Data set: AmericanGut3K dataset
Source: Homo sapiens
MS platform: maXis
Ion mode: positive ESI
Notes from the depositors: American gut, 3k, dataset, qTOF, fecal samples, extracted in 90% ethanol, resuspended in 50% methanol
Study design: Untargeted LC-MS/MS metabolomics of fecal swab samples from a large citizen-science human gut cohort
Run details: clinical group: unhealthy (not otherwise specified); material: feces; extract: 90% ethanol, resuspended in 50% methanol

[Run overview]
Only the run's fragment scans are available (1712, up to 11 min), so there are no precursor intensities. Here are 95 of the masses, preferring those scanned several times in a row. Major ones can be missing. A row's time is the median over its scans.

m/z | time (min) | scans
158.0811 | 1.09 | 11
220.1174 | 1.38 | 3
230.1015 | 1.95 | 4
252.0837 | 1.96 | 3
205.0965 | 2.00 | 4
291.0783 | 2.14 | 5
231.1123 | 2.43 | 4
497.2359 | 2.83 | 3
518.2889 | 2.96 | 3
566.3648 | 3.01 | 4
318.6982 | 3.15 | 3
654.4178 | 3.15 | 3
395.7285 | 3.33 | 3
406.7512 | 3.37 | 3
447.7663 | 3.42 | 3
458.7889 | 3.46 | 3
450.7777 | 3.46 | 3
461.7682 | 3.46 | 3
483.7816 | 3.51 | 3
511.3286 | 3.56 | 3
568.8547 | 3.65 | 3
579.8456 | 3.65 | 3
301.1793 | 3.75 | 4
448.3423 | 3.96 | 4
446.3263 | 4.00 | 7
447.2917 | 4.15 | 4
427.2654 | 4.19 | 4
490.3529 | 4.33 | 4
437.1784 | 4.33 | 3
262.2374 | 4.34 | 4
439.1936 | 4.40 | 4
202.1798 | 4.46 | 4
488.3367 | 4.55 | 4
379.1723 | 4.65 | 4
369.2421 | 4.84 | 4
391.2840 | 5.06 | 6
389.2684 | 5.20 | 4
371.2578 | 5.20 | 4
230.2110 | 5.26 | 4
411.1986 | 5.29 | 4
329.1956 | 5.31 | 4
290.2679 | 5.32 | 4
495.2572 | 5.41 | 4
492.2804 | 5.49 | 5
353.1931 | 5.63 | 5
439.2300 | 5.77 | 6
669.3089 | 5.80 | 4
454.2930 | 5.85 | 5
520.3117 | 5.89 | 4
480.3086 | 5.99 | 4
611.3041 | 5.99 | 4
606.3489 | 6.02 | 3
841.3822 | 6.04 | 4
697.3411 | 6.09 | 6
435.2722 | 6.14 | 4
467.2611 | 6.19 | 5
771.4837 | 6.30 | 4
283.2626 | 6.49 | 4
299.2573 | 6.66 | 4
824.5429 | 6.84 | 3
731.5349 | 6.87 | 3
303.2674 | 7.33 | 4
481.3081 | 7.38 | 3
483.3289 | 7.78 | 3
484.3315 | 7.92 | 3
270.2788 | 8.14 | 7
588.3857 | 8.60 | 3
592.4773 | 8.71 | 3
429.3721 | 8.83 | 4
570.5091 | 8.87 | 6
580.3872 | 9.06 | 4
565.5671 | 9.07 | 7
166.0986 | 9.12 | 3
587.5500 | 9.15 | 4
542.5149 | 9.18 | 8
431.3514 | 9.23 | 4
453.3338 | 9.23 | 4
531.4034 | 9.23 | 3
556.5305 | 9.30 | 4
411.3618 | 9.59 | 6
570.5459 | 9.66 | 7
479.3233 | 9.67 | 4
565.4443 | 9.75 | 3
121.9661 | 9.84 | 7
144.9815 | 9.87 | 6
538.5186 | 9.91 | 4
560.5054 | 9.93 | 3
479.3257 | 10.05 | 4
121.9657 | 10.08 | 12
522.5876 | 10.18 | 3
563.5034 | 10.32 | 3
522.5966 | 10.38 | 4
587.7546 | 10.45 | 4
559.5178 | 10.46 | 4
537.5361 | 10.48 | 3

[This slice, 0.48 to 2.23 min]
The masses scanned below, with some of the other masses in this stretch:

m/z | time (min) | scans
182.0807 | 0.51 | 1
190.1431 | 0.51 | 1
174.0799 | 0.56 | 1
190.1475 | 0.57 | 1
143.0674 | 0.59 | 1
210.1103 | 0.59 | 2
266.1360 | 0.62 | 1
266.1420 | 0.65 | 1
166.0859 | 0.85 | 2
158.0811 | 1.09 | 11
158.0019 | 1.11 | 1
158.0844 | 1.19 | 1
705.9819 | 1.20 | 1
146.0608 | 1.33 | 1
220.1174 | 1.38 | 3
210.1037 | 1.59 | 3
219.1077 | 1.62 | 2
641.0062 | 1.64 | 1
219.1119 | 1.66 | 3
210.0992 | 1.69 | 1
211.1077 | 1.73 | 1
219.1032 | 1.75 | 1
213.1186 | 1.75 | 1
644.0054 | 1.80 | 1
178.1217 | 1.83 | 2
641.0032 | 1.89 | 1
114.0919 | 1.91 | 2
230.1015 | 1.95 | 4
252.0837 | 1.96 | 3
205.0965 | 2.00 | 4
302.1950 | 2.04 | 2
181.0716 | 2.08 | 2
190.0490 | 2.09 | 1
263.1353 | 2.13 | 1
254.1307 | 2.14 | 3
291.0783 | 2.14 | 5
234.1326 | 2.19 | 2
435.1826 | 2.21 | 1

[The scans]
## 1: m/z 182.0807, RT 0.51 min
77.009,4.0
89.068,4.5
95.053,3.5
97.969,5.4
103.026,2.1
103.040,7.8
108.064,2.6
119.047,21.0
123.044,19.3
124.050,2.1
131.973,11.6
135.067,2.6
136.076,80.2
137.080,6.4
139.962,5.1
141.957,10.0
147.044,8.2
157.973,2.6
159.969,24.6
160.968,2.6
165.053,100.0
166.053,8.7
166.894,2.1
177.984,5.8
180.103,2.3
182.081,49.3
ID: Best structure, with high confidence: Tyrosine, NC(Cc1ccc(O)cc1)C(=O)O (C9H11NO3, [M+H]+). Estimated probability 0.91. Likely class: Carboxylic acids and derivatives. A better scan would help confirm this.
Candidates for C9H11NO3 [M+H]+, with the chance of each: 0.91 Tyrosine, NC(Cc1ccc(O)cc1)C(=O)O; 0.09 something else
Peaks: 182.081 = precursor; 165.053 = C9H9O3+; 147.044 = C9H7O2+; 136.076 = C8H10NO+ tyrosine immonium; 123.044 = C7H7O2+

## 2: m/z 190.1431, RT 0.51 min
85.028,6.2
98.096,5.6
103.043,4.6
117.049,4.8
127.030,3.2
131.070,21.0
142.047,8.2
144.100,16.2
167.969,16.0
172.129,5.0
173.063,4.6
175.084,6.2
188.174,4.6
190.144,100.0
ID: Ion C9H20NO3+, likely [M+H]+ of C9H19NO3; structure open.

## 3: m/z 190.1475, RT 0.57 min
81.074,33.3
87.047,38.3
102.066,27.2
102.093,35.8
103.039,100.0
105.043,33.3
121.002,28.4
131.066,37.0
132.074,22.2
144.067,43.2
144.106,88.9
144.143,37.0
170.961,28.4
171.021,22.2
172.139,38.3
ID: Precursor loses CH2O2 to 144.143, C2H6O to 144.106.

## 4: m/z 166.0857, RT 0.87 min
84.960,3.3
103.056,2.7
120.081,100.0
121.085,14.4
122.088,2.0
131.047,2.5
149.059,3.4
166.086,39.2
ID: Ion formula probably C9H12NO2+. A better scan would help confirm this. Estimated probability 0.77.
Candidates, with the chance of each: 0.21 Cinnamic acid, O=C(O)C=Cc1ccccc1 as [M+NH4]+; 0.05 Phenylalanine, NC(Cc1ccccc1)C(=O)O as [M+H]+; 0.74 something else
Peaks: 166.086 = precursor; 120.081 = C8H10N+

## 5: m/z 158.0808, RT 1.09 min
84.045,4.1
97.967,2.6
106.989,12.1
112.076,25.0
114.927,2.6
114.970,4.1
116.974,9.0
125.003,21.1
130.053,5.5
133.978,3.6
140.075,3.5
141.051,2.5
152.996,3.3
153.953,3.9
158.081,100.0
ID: Ion C7H12NO3+, likely [M+H]+ of C7H11NO3; structure open.

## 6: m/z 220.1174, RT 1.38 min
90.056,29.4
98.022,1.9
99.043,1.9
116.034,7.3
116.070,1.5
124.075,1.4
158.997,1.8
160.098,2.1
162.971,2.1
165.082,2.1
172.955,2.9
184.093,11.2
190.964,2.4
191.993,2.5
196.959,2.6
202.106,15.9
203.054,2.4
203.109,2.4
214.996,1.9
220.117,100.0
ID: The ion is C9H18NO5+. A better scan would help confirm this.

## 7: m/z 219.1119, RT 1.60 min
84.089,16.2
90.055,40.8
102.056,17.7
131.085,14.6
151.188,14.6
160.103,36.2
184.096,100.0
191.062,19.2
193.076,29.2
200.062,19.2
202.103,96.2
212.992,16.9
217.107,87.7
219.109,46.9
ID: Ion formula probably C12H15N2O2+. A better scan would help confirm this.

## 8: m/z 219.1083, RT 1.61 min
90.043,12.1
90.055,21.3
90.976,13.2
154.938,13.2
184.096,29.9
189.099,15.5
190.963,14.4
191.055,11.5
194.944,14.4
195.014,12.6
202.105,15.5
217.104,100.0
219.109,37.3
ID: Precursor loses CH2O to 189.099. Small ions: 90.055 C3H8NO2+.

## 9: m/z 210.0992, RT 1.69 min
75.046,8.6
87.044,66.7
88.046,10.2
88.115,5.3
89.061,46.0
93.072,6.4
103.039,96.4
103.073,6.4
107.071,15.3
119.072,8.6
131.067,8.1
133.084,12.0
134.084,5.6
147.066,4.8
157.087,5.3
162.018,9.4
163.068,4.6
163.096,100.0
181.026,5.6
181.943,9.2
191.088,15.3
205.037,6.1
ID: Small ions: 107.071 C4H11O3+, 103.039 C4H7O3+, 87.044 C4H7O2+.

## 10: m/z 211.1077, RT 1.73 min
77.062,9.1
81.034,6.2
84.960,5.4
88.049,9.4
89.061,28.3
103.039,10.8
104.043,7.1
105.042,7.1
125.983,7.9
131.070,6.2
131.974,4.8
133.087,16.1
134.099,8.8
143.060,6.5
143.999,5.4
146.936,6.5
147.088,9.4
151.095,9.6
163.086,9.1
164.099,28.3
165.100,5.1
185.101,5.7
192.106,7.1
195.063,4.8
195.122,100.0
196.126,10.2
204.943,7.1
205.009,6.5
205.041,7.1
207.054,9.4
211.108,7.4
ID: The ion is C10H15N2O3+. A better scan would help confirm this. Much of the strong signal is not assigned to this ion.

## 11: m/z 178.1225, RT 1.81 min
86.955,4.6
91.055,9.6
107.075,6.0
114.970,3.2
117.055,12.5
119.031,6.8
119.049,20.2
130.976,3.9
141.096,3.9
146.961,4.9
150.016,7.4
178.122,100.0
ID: The ion is C11H16NO+.

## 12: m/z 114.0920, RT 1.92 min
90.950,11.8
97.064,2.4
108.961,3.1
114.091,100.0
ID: Ion formula probably C6H12NO+. A better scan would help confirm this.

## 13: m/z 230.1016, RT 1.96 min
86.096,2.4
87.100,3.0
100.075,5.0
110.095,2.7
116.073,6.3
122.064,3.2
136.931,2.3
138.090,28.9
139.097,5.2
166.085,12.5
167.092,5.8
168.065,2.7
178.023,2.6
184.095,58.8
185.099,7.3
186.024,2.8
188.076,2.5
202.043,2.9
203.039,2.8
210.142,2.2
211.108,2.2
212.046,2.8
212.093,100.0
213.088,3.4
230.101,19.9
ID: The ion is C10H16NO5+. A better scan would help confirm this.

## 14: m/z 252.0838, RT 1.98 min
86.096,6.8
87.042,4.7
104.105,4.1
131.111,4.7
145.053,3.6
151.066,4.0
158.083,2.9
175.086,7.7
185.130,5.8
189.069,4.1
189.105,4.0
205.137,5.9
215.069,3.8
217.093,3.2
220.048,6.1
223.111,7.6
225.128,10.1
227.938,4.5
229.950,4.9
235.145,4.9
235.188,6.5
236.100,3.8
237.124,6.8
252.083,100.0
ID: The ion is C10H15NNaO5+. This ion alone may not settle the call.

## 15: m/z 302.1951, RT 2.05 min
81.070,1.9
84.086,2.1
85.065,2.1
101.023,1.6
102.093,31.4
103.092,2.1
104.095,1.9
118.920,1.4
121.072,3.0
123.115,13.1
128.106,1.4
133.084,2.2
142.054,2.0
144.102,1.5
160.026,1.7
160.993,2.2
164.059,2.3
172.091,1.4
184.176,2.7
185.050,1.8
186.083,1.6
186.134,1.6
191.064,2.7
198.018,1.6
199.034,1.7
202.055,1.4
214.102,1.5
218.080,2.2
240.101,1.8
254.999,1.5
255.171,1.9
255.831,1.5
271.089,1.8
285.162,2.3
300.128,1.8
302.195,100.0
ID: Ion formula probably C15H28NO5+.

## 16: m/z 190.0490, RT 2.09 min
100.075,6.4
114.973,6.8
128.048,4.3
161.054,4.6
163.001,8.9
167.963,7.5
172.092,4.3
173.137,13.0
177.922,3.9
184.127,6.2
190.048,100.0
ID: Ion formula probably C10H8NO3+. A better scan would help confirm this.

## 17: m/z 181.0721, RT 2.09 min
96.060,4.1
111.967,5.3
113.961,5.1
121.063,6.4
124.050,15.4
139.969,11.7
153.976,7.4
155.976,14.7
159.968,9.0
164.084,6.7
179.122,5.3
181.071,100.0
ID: Tentatively Theophylline, Cn1c(=O)c2[nH]cnc2n(C)c1=O (C7H8N4O2, [M+H]+).

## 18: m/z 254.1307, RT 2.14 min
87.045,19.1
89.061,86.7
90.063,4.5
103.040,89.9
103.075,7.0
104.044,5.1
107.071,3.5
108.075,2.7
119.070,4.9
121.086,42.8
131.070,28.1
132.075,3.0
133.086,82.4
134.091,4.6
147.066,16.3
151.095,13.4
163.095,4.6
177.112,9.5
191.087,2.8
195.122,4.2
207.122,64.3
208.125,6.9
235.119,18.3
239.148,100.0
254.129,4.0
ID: Unknown.

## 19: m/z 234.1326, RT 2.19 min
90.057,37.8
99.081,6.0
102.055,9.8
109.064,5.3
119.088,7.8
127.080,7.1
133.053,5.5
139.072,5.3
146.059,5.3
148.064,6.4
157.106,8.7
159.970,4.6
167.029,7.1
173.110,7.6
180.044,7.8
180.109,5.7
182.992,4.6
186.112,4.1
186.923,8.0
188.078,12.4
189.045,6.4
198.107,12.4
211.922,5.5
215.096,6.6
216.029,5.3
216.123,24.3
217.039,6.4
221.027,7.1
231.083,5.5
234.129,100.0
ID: Precursor loses H2O to 216.123. Small ions: 102.055 C4H8NO2+.

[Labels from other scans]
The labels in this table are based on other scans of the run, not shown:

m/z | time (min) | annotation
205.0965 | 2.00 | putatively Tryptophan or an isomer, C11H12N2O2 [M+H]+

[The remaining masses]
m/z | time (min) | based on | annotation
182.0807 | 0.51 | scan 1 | likely Tyrosine, C9H11NO3 [M+H]+
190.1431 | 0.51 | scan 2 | probably C9H19NO3 [M+H]+
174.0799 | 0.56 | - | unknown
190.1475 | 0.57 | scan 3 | unknown
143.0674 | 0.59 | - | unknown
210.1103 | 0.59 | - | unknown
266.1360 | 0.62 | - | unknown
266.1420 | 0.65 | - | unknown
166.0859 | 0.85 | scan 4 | tentatively C9H12NO2+
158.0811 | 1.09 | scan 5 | probably C7H11NO3 [M+H]+
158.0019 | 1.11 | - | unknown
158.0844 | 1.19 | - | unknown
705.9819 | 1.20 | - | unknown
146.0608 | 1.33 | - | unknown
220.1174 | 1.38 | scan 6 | probably C9H18NO5+
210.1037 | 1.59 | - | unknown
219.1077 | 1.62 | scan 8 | unknown
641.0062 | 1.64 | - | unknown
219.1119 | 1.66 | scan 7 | tentatively C12H15N2O2+
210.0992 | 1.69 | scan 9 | unknown
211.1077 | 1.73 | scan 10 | probably C10H15N2O3+ (the spectrum may be mixed)
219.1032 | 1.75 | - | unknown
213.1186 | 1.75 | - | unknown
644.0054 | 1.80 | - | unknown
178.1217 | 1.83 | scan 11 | probably C11H16NO+
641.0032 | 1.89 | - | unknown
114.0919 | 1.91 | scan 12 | tentatively C6H12NO+
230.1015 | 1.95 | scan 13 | probably C10H16NO5+
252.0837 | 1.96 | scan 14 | probably C10H15NNaO5+
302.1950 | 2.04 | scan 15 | tentatively C15H28NO5+
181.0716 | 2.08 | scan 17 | tentatively Theophylline, C7H8N4O2 [M+H]+
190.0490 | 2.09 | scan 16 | tentatively C10H8NO3+
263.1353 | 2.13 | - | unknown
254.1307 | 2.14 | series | likely a PEG-type polymer or detergent, in a series 44.026 Da apart in neutral mass
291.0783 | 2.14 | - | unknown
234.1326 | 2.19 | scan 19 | unknown
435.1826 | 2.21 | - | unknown